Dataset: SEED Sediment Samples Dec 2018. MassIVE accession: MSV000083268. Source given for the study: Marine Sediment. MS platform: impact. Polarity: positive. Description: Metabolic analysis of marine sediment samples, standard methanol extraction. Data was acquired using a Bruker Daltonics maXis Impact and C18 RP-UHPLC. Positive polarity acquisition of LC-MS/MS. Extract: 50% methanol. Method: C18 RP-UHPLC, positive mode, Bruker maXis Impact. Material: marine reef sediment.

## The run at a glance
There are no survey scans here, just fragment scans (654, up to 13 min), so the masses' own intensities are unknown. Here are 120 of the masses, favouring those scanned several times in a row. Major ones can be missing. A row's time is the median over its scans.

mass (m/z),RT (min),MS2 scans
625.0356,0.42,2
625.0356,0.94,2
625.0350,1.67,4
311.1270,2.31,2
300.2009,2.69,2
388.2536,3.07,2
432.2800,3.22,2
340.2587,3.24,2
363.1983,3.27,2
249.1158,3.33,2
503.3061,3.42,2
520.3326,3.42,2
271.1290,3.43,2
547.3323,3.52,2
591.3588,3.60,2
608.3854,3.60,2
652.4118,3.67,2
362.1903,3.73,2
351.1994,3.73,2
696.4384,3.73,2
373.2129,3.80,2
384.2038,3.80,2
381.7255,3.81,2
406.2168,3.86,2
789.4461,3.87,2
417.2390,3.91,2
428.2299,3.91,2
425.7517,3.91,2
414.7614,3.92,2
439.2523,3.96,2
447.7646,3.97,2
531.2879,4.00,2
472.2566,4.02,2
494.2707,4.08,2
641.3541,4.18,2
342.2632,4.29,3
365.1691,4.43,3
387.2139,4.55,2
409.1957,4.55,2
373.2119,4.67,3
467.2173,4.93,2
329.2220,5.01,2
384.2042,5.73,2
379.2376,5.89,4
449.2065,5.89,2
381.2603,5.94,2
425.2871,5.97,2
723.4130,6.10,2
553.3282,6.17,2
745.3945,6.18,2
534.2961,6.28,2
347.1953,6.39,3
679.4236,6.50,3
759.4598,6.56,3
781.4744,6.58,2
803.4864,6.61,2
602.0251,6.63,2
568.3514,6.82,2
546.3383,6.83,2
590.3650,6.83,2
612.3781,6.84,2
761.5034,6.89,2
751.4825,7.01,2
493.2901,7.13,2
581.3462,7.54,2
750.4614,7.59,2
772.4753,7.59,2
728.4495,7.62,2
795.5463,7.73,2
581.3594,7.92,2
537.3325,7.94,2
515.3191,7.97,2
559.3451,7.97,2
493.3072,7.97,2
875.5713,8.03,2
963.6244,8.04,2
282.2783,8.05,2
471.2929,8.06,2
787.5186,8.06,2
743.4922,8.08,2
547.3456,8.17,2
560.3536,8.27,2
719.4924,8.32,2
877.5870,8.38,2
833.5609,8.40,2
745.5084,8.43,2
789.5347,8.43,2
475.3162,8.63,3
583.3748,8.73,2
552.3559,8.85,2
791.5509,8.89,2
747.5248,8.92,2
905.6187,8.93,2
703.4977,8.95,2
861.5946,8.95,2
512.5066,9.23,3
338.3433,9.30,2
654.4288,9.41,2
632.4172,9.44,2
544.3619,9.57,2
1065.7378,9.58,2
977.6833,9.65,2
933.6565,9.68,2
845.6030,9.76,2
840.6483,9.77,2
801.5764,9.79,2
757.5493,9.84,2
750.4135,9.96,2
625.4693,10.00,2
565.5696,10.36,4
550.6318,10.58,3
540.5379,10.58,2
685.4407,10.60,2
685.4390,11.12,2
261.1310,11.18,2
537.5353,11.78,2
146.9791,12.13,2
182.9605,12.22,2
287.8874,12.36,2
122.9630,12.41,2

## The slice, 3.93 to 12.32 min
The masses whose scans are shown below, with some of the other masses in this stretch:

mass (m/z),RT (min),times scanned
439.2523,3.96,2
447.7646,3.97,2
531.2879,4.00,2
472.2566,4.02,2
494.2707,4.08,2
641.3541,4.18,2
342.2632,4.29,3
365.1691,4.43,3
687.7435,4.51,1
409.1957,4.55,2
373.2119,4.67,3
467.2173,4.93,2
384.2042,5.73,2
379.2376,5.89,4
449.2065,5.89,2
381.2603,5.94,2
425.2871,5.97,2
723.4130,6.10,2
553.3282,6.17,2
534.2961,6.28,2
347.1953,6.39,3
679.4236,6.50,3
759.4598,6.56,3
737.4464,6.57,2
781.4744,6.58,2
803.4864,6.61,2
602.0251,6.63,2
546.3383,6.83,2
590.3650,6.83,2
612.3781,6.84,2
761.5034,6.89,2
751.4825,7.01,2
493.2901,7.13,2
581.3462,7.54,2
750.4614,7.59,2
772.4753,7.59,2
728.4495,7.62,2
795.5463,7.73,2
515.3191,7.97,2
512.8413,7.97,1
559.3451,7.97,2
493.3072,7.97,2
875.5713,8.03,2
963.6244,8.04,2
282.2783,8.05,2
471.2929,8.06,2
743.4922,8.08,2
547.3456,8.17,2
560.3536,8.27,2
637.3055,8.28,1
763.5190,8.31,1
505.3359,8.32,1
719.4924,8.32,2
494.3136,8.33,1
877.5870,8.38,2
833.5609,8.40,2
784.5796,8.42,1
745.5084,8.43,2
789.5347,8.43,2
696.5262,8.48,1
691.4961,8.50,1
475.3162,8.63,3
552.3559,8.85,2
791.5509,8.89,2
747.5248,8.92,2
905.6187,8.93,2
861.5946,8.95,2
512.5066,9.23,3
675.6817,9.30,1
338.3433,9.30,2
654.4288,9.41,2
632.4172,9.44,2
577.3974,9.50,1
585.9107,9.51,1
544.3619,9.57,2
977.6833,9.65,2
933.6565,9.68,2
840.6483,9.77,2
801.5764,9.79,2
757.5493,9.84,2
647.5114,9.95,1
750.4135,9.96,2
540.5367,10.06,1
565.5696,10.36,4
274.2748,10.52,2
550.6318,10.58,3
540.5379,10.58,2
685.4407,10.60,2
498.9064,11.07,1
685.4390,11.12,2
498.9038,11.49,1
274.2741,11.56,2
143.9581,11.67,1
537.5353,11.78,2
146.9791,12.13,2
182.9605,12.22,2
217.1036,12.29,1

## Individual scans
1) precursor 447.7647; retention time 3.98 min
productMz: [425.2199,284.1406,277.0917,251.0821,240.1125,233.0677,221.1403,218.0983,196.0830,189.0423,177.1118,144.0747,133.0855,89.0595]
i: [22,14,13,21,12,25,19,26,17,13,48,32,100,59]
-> Fragments with one fitting formula: 133.0855 C6H13O3+, 89.0595 C4H9O2+.

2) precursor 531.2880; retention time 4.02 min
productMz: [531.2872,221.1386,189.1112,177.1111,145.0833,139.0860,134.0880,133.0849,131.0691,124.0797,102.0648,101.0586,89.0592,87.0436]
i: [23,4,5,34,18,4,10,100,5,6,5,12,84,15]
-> Fragments with one fitting formula: 89.0592 C4H9O2+, 87.0436 C4H7O2+.

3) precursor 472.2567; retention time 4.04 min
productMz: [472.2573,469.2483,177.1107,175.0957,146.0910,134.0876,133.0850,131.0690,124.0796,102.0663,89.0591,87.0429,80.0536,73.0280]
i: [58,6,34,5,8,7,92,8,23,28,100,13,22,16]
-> Fragments with one fitting formula: 102.0663 C3H8N3O+, 89.0591 C4H9O2+, 73.0280 C3H5O2+.

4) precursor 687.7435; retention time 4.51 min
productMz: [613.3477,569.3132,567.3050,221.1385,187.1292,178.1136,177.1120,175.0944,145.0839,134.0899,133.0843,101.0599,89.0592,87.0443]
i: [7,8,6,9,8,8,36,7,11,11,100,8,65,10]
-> Fragments with one fitting formula: 101.0599 C5H9O2+, 89.0592 C4H9O2+, 87.0443 C4H7O2+.

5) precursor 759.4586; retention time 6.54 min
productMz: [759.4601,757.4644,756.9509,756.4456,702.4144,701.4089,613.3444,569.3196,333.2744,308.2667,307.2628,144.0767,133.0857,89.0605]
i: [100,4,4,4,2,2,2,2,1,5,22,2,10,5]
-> Fragments with one fitting formula: 144.0767 C5H10N3O2+, 133.0857 C6H13O3+.

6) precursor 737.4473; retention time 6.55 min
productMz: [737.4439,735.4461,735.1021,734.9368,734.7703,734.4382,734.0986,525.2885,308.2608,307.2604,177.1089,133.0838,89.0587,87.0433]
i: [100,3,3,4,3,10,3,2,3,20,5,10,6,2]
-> No confident match or formula.

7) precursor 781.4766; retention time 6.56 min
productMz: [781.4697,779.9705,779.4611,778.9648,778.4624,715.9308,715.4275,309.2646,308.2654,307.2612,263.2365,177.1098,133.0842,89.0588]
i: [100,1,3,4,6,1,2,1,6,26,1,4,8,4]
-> Ion formula probably C42H69O13+. A better scan would help confirm this.

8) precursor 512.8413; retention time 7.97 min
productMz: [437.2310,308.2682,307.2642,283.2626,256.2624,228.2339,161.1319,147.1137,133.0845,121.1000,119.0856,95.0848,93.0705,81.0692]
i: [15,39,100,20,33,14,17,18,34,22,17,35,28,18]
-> Fragments with one fitting formula: 161.1319 C12H17+, 119.0856 C9H11+, 95.0848 C7H11+, 81.0692 C6H9+.

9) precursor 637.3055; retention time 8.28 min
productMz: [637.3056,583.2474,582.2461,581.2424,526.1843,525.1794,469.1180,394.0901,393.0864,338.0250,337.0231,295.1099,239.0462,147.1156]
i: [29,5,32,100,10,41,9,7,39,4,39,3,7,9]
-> Ion formula probably C33H51O8P2+. Confidence 0.58.
Possible structures for C33H50O8P2 [M+H]+ (probability): CC(C)(C)c1ccc(OP2(=O)OCC3(CO2)COP(=O)(Oc2ccc(C(C)(C)C)cc2C(C)(C)C)OC3)c(C(C)(C)C)c1 (0.47) | not listed (0.53)
Fragment ions: 637.3056: precursor | 581.2424: C29H43O8P2+ (loss of C4H8) | 525.1794: C25H35O8P2+ | 469.1180: C21H27O8P2+ | 393.0864: C15H23O8P2+ | 337.0231: C11H15O8P2+ | 239.0462: C11H12O4P+

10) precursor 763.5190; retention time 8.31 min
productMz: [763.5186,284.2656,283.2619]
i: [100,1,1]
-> Likely CCCCCCCCCCCCCCCC(=O)OCCOCCOCCOCCOCCOCCOCCOCCOCCOCCOCCO or a close isomer (C38H76O13, [M+Na]+). Confidence 0.73.
Fragment ions: 763.5186: precursor | 283.2619: C18H35O2+

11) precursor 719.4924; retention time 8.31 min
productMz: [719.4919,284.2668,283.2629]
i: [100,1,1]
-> [M+Na]+ of C36H72O12; a weak lead is CCCCCCCCCCCCCCCC(=O)OCCOCCOCCOCCOCCOCCOCCOCCOCCOCCO or something close to it. Confidence 0.66. Likely class: Fatty Acyls. Another ion of the same compound would help confirm this.
Fragment ions: 719.4919: precursor | 283.2629: C18H35O2+

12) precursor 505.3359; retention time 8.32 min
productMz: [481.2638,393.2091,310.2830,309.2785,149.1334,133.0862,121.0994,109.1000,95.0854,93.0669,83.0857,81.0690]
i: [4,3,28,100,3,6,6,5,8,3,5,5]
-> Fragments with one fitting formula: 133.0862 C6H13O3+, 95.0854 C7H11+. Tentative formulas, best first: C25H46N4NaO5+ 0.08.

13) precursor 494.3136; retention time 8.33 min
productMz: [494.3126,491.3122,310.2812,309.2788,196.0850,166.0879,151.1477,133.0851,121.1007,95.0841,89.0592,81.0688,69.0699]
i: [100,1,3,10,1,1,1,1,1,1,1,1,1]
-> Fragments with one fitting formula: 151.1477 C11H19+, 121.1007 C9H13+, 89.0592 C4H9O2+, 69.0699 C5H9+.

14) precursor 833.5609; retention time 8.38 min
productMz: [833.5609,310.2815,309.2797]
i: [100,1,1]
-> Ion formula probably C42H82NaO14+. Another ion of the same compound would help confirm this.

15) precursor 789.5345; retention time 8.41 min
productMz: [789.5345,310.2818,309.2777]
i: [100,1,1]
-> Likely formula C40H78O13 ([M+Na]+, ion C40H78NaO13+). Another ion of the same compound would help confirm this. Confidence 0.91.
Fragment ions: 789.5345: precursor | 309.2777: C20H37O2+

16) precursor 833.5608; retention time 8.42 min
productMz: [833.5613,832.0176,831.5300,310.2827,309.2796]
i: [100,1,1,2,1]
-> Ion formula probably C42H82NaO14+. Another ion of the same compound would help confirm this.

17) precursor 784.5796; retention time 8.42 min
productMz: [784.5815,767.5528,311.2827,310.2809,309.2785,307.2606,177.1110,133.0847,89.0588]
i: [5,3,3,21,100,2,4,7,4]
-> Elutes with scan 15, and together they fit one molecule, C40H78O13, as [M+Na]+ there and [M+NH4]+ here. That would make the ion C40H82NO13+.
Possible structures for C40H78O13 [M+NH4]+ (probability): CCCCCCCCC=CCCCCCCCC(=O)OCCOCCOCCOCCOCCOCCOCCOCCOCCOCCOCCO (in silico) (0.20) | not listed (0.80)
Fragment ions: 784.5815: precursor | 309.2785: C20H37O2+

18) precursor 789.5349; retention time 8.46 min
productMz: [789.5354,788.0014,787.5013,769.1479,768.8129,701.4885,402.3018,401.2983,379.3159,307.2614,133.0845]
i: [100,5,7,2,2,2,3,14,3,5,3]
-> The ion is C40H78NaO13+. Another ion of the same compound would help confirm this.

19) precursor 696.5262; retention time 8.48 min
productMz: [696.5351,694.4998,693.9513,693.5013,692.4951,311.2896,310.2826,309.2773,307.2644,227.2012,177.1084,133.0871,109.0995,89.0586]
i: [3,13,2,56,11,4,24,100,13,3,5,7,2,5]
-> Ion formula probably C36H74NO11+. The call may need more than this one scan.

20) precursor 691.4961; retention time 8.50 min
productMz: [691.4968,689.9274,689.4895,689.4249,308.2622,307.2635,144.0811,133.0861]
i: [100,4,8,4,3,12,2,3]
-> Fragments with one fitting formula: 144.0811 C10H10N+, 133.0861 C6H13O3+.

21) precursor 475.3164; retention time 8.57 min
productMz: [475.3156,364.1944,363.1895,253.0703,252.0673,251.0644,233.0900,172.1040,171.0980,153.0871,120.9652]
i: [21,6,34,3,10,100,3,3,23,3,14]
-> Likely formula C23H49O6P ([M+Na]+, ion C23H49NaO6P+). Confidence 0.79. Likely class: Organic phosphoric acids and derivatives.
Fragment ions: 475.3156: precursor | 363.1895: C15H33NaO6P+ | 251.0644: C7H17NaO6P+ | 171.0980: C7H16NaO3+

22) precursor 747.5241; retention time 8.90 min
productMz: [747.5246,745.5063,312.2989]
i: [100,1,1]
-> Ion formula probably C38H76NaO12+. A better scan would help confirm this.

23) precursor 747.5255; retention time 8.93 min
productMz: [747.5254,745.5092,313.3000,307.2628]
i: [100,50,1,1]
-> Ion formula probably C38H76NaO12+. A better scan would help confirm this.

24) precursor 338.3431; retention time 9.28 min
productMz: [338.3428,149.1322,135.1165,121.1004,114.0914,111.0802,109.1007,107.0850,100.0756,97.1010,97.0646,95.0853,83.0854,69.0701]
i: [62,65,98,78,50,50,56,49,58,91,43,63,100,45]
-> The ion is C22H44NO+. Confidence 1.00. Likely class: Fatty Acyls.
Fragment ions: 338.3428: precursor | 149.1322: C11H17+ | 135.1165: C10H15+ | 121.1004: C9H13+ | 114.0914: C6H12NO+ | 111.0802: C7H11O+ | 109.1007: C8H13+ | 107.0850: C8H11+ | 100.0756: C5H10NO+ | 97.1010: C7H13+ | 97.0646: C6H9O+ | 95.0853: C7H11+ | 83.0854: C6H11+ | 69.0701: C5H9+

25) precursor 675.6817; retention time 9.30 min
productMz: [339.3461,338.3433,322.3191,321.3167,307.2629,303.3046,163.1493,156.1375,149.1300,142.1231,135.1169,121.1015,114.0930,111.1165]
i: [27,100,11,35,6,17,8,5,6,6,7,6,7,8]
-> The ion at 338.3433 would be the monomer if this is a proton-bound dimer. Fragments with one fitting formula: 135.1169 C10H15+, 121.1015 C9H13+, 111.1165 C8H15+.

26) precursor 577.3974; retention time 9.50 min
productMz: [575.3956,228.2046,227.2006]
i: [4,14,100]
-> Ion formula probably C30H57O10+. A better scan would help confirm this. Confidence 0.78.
Possible structures for C30H56O10 [M+H]+ (probability): C=C(C)C(=O)OCCOCCOCCOCCOCCOCCOCCOC(=O)CCCCCCCCCCC (0.09) | CCCCCCCCCCCC(O)CC(=O)OC(CCCCCCC)CC(=O)OC1OC(CO)C(O)C(O)C1O (0.03) | not listed (0.88)
Fragment ions: 227.2006: C14H27O2+

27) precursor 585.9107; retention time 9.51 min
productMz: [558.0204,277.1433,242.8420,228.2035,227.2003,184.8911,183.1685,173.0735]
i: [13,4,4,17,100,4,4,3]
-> Likely inorganic or metal-containing ion. A better scan would help confirm this. Confidence 0.50.

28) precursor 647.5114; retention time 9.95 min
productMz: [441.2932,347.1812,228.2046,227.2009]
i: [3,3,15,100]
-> Likely formula C36H70O9 ([M+H]+, ion C36H71O9+). Confidence 0.75.
Possible structures (probability): CCCCCCCCCCCC(=O)OCCOCCOCCOCCOCCOCCOC(=O)CCCCCCCCCCC as [M+H]+ (0.25) | CCCCCCCCCCCC(=O)OCCOCCOCCOCCOCCOCCOCCOCCOCCCCCCCC as [M+H-H2O]+ (0.05) | not listed (0.70)
Fragment ions: 227.2009: C14H27O2+

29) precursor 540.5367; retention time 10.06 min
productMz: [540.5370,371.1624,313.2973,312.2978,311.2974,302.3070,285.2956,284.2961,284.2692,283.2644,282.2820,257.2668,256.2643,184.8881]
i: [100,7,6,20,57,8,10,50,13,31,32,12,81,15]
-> Ion formula probably C34H70NO3+. A better scan would help confirm this.

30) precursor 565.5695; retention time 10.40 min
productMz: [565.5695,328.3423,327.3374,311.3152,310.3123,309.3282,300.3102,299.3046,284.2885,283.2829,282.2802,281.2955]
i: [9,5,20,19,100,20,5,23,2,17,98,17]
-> Ion formula probably C36H73N2O2+. The call may need more than this one scan.

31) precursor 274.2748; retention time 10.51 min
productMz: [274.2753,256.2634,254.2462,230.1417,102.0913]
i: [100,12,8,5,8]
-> The ion is C16H36NO2+. Confidence 0.92.
Fragment ions: 274.2753: precursor | 256.2634: C16H34NO+ (loss of H2O) | 102.0913: C5H12NO+

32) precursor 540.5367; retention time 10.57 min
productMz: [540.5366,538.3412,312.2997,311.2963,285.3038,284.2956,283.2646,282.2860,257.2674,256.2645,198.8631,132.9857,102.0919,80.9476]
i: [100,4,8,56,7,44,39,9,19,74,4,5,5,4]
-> Ion formula probably C34H70NO3+. A better scan would help confirm this.

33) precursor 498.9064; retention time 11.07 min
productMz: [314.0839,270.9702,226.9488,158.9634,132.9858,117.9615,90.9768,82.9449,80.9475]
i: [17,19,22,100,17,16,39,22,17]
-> Likely inorganic or metal-containing ion. Confidence 0.80.

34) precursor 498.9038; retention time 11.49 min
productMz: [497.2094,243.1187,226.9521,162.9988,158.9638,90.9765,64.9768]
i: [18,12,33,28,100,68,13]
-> Likely salt cluster ion. Confidence 0.96.

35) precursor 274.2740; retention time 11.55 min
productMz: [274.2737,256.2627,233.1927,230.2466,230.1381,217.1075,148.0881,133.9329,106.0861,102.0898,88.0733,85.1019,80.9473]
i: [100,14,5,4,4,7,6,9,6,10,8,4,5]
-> Likely Lauryldiethanolamine, CCCCCCCCCCCCN(CCO)CCO or a close isomer (C16H35NO2, [M+H]+).

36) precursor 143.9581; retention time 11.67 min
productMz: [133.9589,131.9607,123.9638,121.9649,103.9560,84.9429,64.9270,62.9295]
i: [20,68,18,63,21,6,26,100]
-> Likely inorganic or metal-containing ion. Confidence 0.80.

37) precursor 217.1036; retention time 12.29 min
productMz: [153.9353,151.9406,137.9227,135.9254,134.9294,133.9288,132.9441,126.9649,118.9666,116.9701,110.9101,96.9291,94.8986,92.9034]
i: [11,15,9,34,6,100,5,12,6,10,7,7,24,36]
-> Likely inorganic or metal-containing ion. Confidence 0.80.

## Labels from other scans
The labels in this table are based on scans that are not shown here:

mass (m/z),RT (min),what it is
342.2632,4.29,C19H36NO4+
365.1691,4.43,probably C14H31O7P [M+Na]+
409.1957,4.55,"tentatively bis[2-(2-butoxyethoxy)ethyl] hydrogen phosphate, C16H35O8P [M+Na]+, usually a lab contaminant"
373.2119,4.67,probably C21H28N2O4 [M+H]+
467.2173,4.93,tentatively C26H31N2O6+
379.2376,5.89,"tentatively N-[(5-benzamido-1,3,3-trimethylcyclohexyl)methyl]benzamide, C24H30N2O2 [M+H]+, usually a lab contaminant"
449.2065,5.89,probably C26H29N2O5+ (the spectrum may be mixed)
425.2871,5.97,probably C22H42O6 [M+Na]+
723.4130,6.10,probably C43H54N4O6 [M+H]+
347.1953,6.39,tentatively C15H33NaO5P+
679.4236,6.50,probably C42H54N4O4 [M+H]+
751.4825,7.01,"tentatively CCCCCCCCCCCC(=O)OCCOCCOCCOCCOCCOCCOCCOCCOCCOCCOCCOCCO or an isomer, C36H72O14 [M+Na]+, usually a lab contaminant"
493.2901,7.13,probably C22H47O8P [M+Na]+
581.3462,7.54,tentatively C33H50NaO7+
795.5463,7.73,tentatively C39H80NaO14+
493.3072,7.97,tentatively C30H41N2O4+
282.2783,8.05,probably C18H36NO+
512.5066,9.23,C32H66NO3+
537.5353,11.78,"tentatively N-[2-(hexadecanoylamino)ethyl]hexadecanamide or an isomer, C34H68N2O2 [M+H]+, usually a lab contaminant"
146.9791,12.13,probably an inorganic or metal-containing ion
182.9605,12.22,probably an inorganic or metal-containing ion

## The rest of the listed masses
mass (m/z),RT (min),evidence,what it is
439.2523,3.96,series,"likely a PEG-type polymer or detergent, one of a series 44.026 Da apart in neutral mass"
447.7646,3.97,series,"likely a PEG-type polymer or detergent, one of a series 44.026 Da apart in neutral mass"
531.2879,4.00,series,"likely a PEG-type polymer or detergent, one of a series 44.026 Da apart in neutral mass"
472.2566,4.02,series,"likely a PEG-type polymer or detergent, one of a series 44.026 Da apart in neutral mass"
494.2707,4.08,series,"likely a PEG-type polymer or detergent, one of a series 44.026 Da apart in neutral mass"
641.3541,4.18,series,"likely a PEG-type polymer or detergent, one of a series 44.026 Da apart in neutral mass"
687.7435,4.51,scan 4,unlabelled
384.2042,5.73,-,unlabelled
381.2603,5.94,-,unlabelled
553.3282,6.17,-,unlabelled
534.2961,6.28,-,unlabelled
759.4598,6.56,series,"likely a PEG-type polymer or detergent, one of a series 44.026 Da apart in neutral mass"
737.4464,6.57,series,"likely a PEG-type polymer or detergent, one of a series 44.026 Da apart in neutral mass"
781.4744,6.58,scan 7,"tentatively C42H69O13+, in a PEG-type series, so probably a contaminant"
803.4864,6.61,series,"likely a PEG-type polymer or detergent, one of a series 44.026 Da apart in neutral mass"
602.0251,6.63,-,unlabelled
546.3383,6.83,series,"likely a PEG-type polymer or detergent, one of a series 44.026 Da apart in neutral mass"
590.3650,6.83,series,"likely a PEG-type polymer or detergent, one of a series 44.026 Da apart in neutral mass"
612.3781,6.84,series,"likely a PEG-type polymer or detergent, one of a series 44.026 Da apart in neutral mass"
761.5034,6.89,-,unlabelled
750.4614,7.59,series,"likely a PEG-type polymer or detergent, one of a series 44.026 Da apart in neutral mass"
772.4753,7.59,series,"likely a PEG-type polymer or detergent, one of a series 44.026 Da apart in neutral mass"
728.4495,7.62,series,"likely a PEG-type polymer or detergent, one of a series 44.026 Da apart in neutral mass"
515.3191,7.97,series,"likely a PEG-type polymer or detergent, one of a series 44.026 Da apart in neutral mass"
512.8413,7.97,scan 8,unlabelled
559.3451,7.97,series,"likely a PEG-type polymer or detergent, one of a series 44.026 Da apart in neutral mass"
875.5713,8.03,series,"likely a PEG-type polymer or detergent, one of a series 44.026 Da apart in neutral mass"
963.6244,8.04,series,"likely a PEG-type polymer or detergent, one of a series 44.026 Da apart in neutral mass"
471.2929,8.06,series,"likely a PEG-type polymer or detergent, one of a series 44.026 Da apart in neutral mass"
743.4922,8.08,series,"likely a PEG-type polymer or detergent, one of a series 44.026 Da apart in neutral mass"
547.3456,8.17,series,"likely a PEG-type polymer or detergent, one of a series 44.026 Da apart in neutral mass"
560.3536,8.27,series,"likely a PEG-type polymer or detergent, one of a series 44.026 Da apart in neutral mass"
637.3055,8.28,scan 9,tentatively C33H51O8P2+
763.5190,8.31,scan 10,"likely CCCCCCCCCCCCCCCC(=O)OCCOCCOCCOCCOCCOCCOCCOCCOCCOCCOCCO or an isomer, C38H76O13 [M+Na]+, usually a lab contaminant"
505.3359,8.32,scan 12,unlabelled
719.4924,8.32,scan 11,"tentatively CCCCCCCCCCCCCCCC(=O)OCCOCCOCCOCCOCCOCCOCCOCCOCCOCCO or an isomer, C36H72O12 [M+Na]+, usually a lab contaminant"
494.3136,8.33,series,"likely a PEG-type polymer or detergent, one of a series 44.026 Da apart in neutral mass"
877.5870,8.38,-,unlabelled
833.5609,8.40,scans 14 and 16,tentatively C42H82NaO14+
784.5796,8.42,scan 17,probably C40H78O13 [M+NH4]+
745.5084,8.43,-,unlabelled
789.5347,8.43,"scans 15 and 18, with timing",probably [M+Na]+ of the molecule that gives 784.5796 (C40H78O13)
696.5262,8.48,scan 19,tentatively C36H74NO11+
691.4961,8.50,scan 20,unlabelled
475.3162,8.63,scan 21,probably C23H49O6P [M+Na]+
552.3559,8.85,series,"likely a PEG-type polymer or detergent, one of a series 44.026 Da apart in neutral mass"
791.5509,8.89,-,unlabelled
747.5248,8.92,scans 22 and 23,tentatively C38H76NaO12+
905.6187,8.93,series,"likely a PEG-type polymer or detergent, one of a series 44.026 Da apart in neutral mass"
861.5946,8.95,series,"likely a PEG-type polymer or detergent, one of a series 44.026 Da apart in neutral mass"
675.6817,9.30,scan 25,unlabelled
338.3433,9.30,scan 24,C22H44NO+
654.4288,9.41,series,"likely a PEG-type polymer or detergent, one of a series 44.026 Da apart in neutral mass"
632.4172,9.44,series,"likely a PEG-type polymer or detergent, one of a series 44.026 Da apart in neutral mass"
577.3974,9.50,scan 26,tentatively C30H57O10+
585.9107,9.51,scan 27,probably an inorganic or metal-containing ion
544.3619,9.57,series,"likely a PEG-type polymer or detergent, one of a series 44.026 Da apart in neutral mass"
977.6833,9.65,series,"likely a PEG-type polymer or detergent, one of a series 44.026 Da apart in neutral mass"
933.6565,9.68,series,"likely a PEG-type polymer or detergent, one of a series 44.026 Da apart in neutral mass"
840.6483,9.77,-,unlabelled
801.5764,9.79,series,"likely a PEG-type polymer or detergent, one of a series 44.026 Da apart in neutral mass"
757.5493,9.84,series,"likely a PEG-type polymer or detergent, one of a series 44.026 Da apart in neutral mass"
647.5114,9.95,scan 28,probably C36H70O9 [M+H]+
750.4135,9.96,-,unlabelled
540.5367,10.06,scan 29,tentatively C34H70NO3+
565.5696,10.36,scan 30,tentatively C36H73N2O2+
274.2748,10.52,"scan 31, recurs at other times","C16H36NO2+ (perhaps background, or a peak's tail)"
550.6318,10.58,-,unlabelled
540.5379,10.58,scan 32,tentatively C34H70NO3+
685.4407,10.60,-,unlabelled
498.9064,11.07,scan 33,probably an inorganic or metal-containing ion
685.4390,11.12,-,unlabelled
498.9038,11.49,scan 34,probably a salt cluster ion
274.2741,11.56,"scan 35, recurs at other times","likely Lauryldiethanolamine or an isomer, C16H35NO2 [M+H]+, usually a lab contaminant (perhaps background, or a peak's tail)"
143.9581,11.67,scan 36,probably an inorganic or metal-containing ion
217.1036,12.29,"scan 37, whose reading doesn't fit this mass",unlabelled

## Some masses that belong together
- At 8.42 min, 2 masses probably come from one molecule, C40H78O13: 784.5796 [M+NH4]+ and 789.5347 [M+Na]+.